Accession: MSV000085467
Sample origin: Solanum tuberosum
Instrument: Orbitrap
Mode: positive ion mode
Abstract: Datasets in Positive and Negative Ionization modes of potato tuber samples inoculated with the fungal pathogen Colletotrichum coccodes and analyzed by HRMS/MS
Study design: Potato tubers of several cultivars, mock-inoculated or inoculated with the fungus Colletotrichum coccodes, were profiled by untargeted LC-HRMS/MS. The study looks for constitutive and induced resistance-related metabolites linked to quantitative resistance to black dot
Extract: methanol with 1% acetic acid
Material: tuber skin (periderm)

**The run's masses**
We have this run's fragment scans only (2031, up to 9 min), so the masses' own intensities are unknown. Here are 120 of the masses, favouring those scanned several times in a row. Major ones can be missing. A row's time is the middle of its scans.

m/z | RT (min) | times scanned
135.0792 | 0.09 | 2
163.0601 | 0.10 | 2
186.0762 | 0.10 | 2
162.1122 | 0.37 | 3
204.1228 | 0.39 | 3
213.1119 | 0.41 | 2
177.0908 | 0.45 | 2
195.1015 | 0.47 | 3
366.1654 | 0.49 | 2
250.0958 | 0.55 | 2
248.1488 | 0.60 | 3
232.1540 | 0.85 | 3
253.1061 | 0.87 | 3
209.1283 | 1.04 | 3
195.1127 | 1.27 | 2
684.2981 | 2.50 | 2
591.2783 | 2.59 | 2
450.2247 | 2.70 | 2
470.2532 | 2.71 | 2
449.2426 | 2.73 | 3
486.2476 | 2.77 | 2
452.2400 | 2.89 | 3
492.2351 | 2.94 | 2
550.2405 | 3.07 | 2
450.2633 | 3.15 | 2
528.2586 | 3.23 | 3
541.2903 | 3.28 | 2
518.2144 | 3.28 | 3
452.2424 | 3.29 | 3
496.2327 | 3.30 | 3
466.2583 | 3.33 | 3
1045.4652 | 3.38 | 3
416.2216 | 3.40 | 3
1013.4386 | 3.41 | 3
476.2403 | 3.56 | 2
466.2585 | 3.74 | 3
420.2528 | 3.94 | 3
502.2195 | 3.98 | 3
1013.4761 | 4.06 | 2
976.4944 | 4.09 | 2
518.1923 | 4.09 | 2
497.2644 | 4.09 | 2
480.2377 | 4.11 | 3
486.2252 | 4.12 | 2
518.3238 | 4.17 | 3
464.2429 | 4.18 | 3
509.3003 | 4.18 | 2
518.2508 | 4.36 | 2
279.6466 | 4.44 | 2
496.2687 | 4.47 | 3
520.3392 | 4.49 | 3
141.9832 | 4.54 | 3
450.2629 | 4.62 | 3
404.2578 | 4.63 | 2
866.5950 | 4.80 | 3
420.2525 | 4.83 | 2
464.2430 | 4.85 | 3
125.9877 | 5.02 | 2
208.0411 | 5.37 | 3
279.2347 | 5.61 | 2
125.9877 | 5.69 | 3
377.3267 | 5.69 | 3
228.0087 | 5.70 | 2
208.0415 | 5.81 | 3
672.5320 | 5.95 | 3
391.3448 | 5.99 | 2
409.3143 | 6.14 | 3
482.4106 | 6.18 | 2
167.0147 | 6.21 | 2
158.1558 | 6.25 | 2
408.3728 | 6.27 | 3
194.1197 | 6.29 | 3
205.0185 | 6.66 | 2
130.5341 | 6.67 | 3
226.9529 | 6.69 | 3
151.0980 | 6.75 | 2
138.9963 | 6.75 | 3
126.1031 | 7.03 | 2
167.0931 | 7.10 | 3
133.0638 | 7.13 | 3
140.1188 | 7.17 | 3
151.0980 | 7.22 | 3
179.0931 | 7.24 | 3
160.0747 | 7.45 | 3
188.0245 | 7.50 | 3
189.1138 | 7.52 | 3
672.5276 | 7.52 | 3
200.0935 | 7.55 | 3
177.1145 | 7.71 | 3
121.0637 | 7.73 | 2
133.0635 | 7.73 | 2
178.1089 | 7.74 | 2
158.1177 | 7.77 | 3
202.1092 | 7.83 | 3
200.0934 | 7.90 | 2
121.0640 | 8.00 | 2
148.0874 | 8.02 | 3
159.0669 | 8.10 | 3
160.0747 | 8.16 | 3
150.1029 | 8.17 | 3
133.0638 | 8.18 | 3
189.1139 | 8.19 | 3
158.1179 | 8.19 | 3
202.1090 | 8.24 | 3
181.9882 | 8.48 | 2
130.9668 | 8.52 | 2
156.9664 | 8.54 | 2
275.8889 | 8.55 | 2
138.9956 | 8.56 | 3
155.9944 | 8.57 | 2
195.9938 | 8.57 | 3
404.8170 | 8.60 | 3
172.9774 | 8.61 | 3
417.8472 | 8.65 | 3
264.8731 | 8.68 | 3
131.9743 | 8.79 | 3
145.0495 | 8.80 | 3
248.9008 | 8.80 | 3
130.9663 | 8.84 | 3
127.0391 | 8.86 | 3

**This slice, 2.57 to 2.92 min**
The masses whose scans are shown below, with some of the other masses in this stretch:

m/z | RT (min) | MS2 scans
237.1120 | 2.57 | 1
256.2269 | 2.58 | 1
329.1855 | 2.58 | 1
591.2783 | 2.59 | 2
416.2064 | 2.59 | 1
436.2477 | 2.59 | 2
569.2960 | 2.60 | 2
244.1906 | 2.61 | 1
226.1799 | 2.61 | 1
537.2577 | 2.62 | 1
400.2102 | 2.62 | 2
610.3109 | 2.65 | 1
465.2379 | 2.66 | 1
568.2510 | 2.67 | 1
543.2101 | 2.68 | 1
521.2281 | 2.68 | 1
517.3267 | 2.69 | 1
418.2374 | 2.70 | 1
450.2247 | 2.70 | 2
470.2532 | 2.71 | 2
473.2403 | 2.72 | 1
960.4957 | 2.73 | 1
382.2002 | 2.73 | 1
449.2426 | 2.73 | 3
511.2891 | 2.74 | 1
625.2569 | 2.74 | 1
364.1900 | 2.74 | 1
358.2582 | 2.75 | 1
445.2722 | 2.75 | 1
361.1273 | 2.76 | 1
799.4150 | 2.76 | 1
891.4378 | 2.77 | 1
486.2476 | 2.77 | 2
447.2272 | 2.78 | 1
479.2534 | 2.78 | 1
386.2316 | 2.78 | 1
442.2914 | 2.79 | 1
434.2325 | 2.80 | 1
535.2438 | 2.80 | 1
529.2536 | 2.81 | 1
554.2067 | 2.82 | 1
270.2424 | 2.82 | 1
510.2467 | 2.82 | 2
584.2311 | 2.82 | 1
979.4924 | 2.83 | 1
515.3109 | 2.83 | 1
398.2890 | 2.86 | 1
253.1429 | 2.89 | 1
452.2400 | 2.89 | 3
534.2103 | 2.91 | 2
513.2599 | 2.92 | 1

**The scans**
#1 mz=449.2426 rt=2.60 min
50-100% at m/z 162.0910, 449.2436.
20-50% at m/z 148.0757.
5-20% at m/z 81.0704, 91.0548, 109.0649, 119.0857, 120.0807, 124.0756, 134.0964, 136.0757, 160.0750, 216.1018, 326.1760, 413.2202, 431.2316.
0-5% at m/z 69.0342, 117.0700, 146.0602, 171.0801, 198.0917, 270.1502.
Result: Composition C27H33N2O4+; not identified further. (p = 0.96).
Peak formulas, by exact mass:
449.2436: C27H33N2O4+ precursor
326.1760: C20H24NO3+
270.1502: C17H20NO2+
216.1018: C13H14NO2+
198.0917: C13H12NO+
171.0801: C12H11O+
162.0910: C10H12NO+
148.0757: C9H10NO+
146.0602: C9H8NO+
136.0757: C8H10NO+
134.0964: C9H12N+
124.0756: C7H10NO+
120.0807: C8H10N+
119.0857: C9H11+
117.0700: C9H9+
109.0649: C7H9O+
91.0548: C7H7+
81.0704: C6H9+
69.0342: C4H5O+

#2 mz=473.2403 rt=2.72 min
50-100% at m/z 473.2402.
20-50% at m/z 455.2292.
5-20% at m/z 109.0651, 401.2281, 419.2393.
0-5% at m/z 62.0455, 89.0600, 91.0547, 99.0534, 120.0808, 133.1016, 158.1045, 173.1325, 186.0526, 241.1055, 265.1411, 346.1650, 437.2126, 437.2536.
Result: Composition C27H34N2NaO4+; not identified further. Another ion of the same compound would help confirm this.

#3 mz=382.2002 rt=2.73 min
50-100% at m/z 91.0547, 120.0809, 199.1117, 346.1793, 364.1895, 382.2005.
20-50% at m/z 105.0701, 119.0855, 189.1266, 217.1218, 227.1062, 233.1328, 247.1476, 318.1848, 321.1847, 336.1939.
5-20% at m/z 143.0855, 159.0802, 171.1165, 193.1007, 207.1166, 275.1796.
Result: Composition C23H28NO4+; not identified further. (p = 0.99).
Peak formulas, by exact mass:
382.2005: C23H28NO4+ precursor
321.1847: C22H25O2+ (loss of CH3NO2)
318.1848: C22H24NO+ (loss of CH2O2 + H2O)
275.1796: C21H23+
233.1328: C18H17+
207.1166: C16H15+
199.1117: C14H15O+
193.1007: C15H13+
171.1165: C13H15+
159.0802: C11H11O+
143.0855: C11H11+
120.0809: C8H10N+
119.0855: C9H11+
105.0701: C8H9+
91.0547: C7H7+

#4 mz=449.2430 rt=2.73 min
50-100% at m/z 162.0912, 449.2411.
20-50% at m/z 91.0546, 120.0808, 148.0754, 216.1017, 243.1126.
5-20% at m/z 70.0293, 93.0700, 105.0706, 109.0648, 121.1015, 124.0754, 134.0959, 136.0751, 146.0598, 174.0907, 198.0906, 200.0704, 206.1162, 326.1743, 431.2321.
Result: Ranked ion formulas (unconfirmed): C19H37N4O6S+ 0.23. Low-mass fragments fit 121.1015 C9H13+, 120.0808 C8H10N+, 105.0706 C8H9+, 93.0700 C7H9+, 91.0546 C7H7+, 70.0293 C3H4NO+. Possible markers: 120.0808 (phenylalanine immonium), 91.0546 (benzyl or tropylium).

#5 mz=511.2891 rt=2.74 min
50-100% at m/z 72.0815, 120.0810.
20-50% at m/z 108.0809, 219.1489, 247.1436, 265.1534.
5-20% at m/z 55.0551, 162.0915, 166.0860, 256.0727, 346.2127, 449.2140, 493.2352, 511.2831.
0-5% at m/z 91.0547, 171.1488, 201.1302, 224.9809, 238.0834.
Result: [M+H]+ of C28H38N4O5; probably Bilaid A, CC(C)C(NC(=O)C(N)Cc1ccccc1)C(=O)NC(C(=O)NC(Cc1ccccc1)C(=O)O)C(C)C or a near isomer. (p = 0.71).
Peak formulas, by exact mass:
346.2127: C19H28N3O3+
256.0727: C13H10N3O3+
219.1489: C13H19N2O+
166.0860: C9H12NO2+
162.0915: C10H12NO+
120.0810: C8H10N+
108.0809: C7H10N+
91.0547: C7H7+
72.0815: C4H10N+
55.0551: C4H7+

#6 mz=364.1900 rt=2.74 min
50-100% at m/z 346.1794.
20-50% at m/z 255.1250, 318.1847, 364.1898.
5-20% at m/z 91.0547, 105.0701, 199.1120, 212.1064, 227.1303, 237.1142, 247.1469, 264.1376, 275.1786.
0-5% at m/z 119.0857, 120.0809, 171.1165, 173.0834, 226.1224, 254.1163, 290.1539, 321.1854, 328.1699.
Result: Ion C23H26NO3+, likely [M+H]+ of C23H25NO3; structure open.

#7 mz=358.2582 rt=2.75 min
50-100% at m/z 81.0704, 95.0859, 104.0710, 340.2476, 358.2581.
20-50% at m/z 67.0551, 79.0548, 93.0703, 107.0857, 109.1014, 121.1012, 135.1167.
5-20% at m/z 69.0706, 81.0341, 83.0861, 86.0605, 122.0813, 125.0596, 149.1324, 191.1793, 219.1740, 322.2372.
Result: Ion C19H36NO5+, likely [M+H]+ of C19H35NO5; structure open. This scan alone may not settle the call. (p = 0.82).
Peak formulas, by exact mass:
358.2581: C19H36NO5+ precursor
322.2372: C19H32NO3+ (loss of 2 H2O)
191.1793: C14H23+
149.1324: C11H17+
135.1167: C10H15+
125.0596: C7H9O2+
122.0813: C4H12NO3+
121.1012: C9H13+
109.1014: C8H13+
107.0857: C8H11+
104.0710: C4H10NO2+
95.0859: C7H11+
93.0703: C7H9+
86.0605: C4H8NO+
83.0861: C6H11+
81.0704: C6H9+
81.0341: C5H5O+
79.0548: C6H7+
69.0706: C5H9+
67.0551: C5H7+

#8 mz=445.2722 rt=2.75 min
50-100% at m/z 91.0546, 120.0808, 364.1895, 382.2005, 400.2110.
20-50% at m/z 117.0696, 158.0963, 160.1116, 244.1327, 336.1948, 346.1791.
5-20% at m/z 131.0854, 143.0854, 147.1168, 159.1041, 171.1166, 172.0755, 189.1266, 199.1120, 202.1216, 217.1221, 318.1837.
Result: Low-mass fragments fit 171.1166 C13H15+, 158.0963 C11H12N+, 147.1168 C11H15+, 143.0854 C11H11+, 131.0854 C10H11+, 120.0808 C8H10N+, 117.0696 C9H9+, 91.0546 C7H7+. Possible markers: 120.0808 (phenylalanine immonium), 91.0546 (benzyl or tropylium).

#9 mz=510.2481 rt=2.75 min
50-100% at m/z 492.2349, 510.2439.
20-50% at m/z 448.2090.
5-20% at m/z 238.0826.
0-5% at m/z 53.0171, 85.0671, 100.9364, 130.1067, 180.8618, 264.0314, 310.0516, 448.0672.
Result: Ranked ion formulas (unconfirmed): C24H41KNO8+ 0.16.

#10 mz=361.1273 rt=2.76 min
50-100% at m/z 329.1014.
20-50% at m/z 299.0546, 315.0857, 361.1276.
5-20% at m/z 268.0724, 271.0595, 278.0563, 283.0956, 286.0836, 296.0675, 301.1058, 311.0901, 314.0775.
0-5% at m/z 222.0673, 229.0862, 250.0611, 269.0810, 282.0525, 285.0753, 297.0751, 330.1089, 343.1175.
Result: Tentative composition C19H21O7+. (p = 0.66).
Peak formulas, by exact mass:
361.1276: C19H21O7+ precursor
329.1014: C18H17O6+ (loss of CH4O)
315.0857: C17H15O6+ (loss of C2H6O)
299.0546: C16H11O6+
296.0675: C17H12O5+•
229.0862: C14H13O3+

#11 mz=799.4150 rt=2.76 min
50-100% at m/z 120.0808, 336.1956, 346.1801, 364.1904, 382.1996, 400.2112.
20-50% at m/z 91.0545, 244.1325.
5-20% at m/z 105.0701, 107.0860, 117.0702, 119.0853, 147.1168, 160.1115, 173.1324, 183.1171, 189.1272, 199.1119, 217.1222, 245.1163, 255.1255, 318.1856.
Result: The ion at 400.2112 would be the monomer if this is a proton-bound dimer. Low-mass fragments fit 173.1324 C13H17+, 147.1168 C11H15+, 120.0808 C8H10N+, 119.0853 C9H11+, 117.0702 C9H9+, 107.0860 C8H11+, 105.0701 C8H9+, 91.0545 C7H7+. Possible markers: 120.0808 (phenylalanine immonium), 91.0545 (benzyl or tropylium).

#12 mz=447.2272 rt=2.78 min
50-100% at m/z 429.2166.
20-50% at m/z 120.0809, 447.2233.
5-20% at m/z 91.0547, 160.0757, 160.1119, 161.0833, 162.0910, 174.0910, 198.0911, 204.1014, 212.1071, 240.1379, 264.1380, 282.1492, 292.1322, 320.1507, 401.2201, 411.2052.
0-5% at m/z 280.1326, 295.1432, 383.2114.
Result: Ion C27H31N2O4+, likely [M+H]+ of C27H30N2O4; structure open. (p = 0.75).
Peak formulas, by exact mass:
429.2166: C27H29N2O3+ (loss of H2O)
383.2114: C26H27N2O+ (loss of CH2O2 + H2O)
282.1492: C18H20NO2+
264.1380: C18H18NO+
240.1379: C16H18NO+
212.1071: C14H14NO+
198.0911: C13H12NO+
174.0910: C11H12NO+
162.0910: C10H12NO+
161.0833: C10H11NO+•
160.1119: C11H14N+
160.0757: C10H10NO+
120.0809: C8H10N+
91.0547: C7H7+

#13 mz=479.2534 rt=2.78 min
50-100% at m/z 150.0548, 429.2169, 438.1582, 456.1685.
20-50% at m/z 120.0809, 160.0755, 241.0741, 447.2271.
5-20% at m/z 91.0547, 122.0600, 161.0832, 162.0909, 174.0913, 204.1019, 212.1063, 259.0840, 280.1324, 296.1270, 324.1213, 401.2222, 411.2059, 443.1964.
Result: Low-mass fragments fit 120.0809 C8H10N+, 91.0547 C7H7+. Possible markers: 120.0809 (phenylalanine immonium), 91.0547 (benzyl or tropylium).

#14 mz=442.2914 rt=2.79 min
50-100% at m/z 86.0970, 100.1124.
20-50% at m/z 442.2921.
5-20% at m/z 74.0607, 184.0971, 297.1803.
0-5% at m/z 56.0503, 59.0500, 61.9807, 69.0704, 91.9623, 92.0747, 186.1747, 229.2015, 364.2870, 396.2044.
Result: Tentative composition C22H40N3O6+. (p = 0.65).
Peak formulas, by exact mass:
442.2921: C22H40N3O6+ precursor
184.0971: C9H14NO3+
100.1124: C6H14N+
86.0970: C5H12N+
74.0607: C3H8NO+
69.0704: C5H9+

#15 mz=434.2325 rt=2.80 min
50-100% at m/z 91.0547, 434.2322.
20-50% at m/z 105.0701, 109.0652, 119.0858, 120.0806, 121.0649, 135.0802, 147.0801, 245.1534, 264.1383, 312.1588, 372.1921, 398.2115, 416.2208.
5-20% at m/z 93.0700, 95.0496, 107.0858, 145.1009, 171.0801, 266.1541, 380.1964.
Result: Composition C27H32NO4+; not identified further. May be an in-source fragment. (p = 0.99).
Peak formulas, by exact mass:
434.2322: C27H32NO4+ precursor
398.2115: C27H28NO2+ (loss of 2 H2O)
266.1541: C18H20NO+
264.1383: C18H18NO+
245.1534: C16H21O2+
171.0801: C12H11O+
147.0801: C10H11O+
145.1009: C11H13+
135.0802: C9H11O+
121.0649: C8H9O+
120.0806: C8H10N+
119.0858: C9H11+
109.0652: C7H9O+
107.0858: C8H11+
105.0701: C8H9+
95.0496: C6H7O+
93.0700: C7H9+
91.0547: C7H7+

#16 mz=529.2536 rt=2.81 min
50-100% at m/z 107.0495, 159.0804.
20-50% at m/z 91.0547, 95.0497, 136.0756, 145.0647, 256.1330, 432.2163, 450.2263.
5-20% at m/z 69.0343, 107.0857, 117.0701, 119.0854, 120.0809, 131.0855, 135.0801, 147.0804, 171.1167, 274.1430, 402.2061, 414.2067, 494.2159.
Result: Tentatively Scoparasin C, CC1CC=CC2C3OC3(C)C(C)C3C(Cc4ccc(O)cc4)NC(=O)C23OC(=O)OC=CC(C)(O)C1=O or a related isomer (C28H33NO8, [M+NH4]+). (p = 0.51).
Peak formulas, by exact mass:
450.2263: C24H34O8+•
432.2163: C27H30NO4+
414.2067: C27H28NO3+
402.2061: C26H28NO3+
256.1330: C16H18NO2+
171.1167: C13H15+
159.0804: C11H11O+
147.0804: C10H11O+
145.0647: C10H9O+
136.0756: C8H10NO+
135.0801: C9H11O+
131.0855: C10H11+
120.0809: C8H10N+
119.0854: C9H11+
117.0701: C9H9+
107.0857: C8H11+
107.0495: C7H7O+
95.0497: C6H7O+
91.0547: C7H7+
69.0343: C4H5O+

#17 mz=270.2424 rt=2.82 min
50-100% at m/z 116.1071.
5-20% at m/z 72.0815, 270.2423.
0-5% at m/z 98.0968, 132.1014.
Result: Ion C16H32NO2+, likely [M+H]+ of C16H31NO2; structure open. (p = 0.85).
Peak formulas, by exact mass:
270.2423: C16H32NO2+ precursor
116.1071: C6H14NO+
72.0815: C4H10N+

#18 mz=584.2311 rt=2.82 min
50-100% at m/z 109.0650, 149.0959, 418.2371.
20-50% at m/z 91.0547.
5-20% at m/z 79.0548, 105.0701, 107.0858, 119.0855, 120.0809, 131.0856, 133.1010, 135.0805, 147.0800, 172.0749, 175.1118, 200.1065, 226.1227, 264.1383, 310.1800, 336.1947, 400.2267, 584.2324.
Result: Low-mass fragments fit 133.1010 C10H13+, 131.0856 C10H11+, 120.0809 C8H10N+, 119.0855 C9H11+, 109.0650 C7H9O+, 107.0858 C8H11+, 105.0701 C8H9+, 91.0547 C7H7+, 79.0548 C6H7+. Possible markers: 91.0547 (benzyl or tropylium).

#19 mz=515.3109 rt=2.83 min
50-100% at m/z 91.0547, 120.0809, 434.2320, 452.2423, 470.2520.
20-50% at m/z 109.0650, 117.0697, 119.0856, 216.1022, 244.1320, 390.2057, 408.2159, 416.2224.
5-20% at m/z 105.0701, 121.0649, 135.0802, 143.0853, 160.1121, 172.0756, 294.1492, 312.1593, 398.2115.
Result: Ion C29H43N2O6+, likely [M+NH4]+ of C29H39NO6; structure open. (p = 0.78).
Peak formulas, by exact mass:
434.2320: C27H32NO4+
416.2224: C27H30NO3+
398.2115: C27H28NO2+
390.2057: C22H30O6+•
312.1593: C19H22NO3+
294.1492: C19H20NO2+
216.1022: C13H14NO2+
172.0756: C11H10NO+
160.1121: C11H14N+
143.0853: C11H11+
135.0802: C9H11O+
121.0649: C8H9O+
120.0809: C8H10N+
119.0856: C9H11+
117.0697: C9H9+
109.0650: C7H9O+
105.0701: C8H9+
91.0547: C7H7+

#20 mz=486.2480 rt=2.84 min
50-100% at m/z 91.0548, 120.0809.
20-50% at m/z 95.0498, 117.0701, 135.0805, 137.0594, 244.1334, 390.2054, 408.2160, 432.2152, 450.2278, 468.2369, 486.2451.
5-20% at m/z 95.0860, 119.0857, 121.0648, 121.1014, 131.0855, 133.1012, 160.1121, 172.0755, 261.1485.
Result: Composition C27H36NO7+; not identified further. (p = 0.98).
Peak formulas, by exact mass:
486.2451: C27H36NO7+ precursor
450.2278: C27H32NO5+ (loss of 2 H2O)
432.2152: C24H32O7+•
408.2160: C22H32O7+•
390.2054: C22H30O6+•
261.1485: C16H21O3+
244.1334: C15H18NO2+
172.0755: C11H10NO+
160.1121: C11H14N+
137.0594: C8H9O2+
135.0805: C9H11O+
133.1012: C10H13+
131.0855: C10H11+
121.1014: C9H13+
121.0648: C8H9O+
120.0809: C8H10N+
119.0857: C9H11+
117.0701: C9H9+
95.0860: C7H11+
95.0498: C6H7O+
91.0548: C7H7+

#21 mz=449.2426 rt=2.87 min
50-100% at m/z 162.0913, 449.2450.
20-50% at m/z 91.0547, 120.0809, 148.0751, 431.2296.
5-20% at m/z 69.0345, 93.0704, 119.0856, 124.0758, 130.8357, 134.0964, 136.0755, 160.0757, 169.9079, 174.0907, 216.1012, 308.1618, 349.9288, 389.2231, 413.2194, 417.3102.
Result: Composition C27H33N2O4+; not identified further. (p = 0.96).
Peak formulas, by exact mass:
449.2450: C27H33N2O4+ precursor
389.2231: C25H29N2O2+ (loss of C2H4O2)
162.0913: C10H12NO+
160.0757: C10H10NO+
148.0751: C9H10NO+
136.0755: C8H10NO+
134.0964: C9H12N+
124.0758: C7H10NO+
120.0809: C8H10N+
119.0856: C9H11+
93.0704: C7H9+
91.0547: C7H7+
69.0345: C4H5O+

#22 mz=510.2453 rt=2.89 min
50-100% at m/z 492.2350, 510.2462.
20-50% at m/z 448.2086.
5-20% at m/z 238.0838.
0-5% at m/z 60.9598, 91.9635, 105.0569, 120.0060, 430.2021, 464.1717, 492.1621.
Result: The ion is best explained as C27H37NNaO7+.
Peak formulas, by exact mass:
510.2462: C27H37NNaO7+ precursor
492.2350: C27H35NNaO6+ (loss of H2O)
448.2086: C25H31NNaO5+ (loss of C2H6O2)
238.0838: C13H13NNaO2+

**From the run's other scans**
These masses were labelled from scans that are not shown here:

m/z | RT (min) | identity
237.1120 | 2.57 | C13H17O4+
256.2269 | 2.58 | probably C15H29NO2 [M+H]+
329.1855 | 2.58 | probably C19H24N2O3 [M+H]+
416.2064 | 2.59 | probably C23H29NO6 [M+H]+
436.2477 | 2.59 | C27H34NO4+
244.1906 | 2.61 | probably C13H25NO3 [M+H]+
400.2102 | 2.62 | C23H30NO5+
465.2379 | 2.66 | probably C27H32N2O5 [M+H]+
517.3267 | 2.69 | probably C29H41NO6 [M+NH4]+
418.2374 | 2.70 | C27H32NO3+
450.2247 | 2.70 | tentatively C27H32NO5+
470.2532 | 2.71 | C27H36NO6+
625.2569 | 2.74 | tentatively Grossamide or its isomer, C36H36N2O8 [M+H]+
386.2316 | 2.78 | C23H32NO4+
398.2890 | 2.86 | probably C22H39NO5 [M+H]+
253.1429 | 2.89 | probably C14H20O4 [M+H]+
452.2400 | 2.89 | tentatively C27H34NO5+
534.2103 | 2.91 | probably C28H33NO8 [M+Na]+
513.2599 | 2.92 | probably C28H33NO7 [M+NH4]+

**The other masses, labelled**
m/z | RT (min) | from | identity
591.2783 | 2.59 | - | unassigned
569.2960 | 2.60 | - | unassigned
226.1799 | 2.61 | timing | probably [M+H-H2O]+ of the molecule that gives 244.1906 (C13H25NO3)
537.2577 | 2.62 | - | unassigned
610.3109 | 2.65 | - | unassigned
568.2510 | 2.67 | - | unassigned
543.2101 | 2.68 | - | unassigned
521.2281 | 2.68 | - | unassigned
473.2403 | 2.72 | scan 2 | probably C27H34N2NaO4+
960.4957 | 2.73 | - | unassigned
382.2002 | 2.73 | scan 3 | C23H28NO4+
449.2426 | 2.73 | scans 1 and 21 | C27H33N2O4+
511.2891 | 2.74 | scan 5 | likely Bilaid A or an isomer, C28H38N4O5 [M+H]+
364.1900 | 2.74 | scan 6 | probably C23H25NO3 [M+H]+
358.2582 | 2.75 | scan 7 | probably C19H35NO5 [M+H]+
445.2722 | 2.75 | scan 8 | unassigned
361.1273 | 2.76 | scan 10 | tentatively C19H21O7+
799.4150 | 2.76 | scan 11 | unassigned
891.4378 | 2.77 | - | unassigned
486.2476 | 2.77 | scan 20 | C27H36NO7+
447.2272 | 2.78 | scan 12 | probably C27H30N2O4 [M+H]+
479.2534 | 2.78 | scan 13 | unassigned
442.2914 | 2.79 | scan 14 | tentatively C22H40N3O6+
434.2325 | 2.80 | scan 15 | C27H32NO4+
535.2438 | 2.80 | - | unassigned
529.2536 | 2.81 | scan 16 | tentatively Scoparasin C or an isomer, C28H33NO8 [M+NH4]+
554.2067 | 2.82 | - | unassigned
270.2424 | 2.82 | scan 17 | probably C16H31NO2 [M+H]+
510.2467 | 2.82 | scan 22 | C27H37NNaO7+
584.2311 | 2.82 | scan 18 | unassigned
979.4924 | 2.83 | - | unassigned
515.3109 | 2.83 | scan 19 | probably C29H39NO6 [M+NH4]+

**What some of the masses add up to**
- At 2.61 min, 2 masses probably come from one molecule, C13H25NO3: 244.1906 [M+H]+ and 226.1799 [M+H-H2O]+.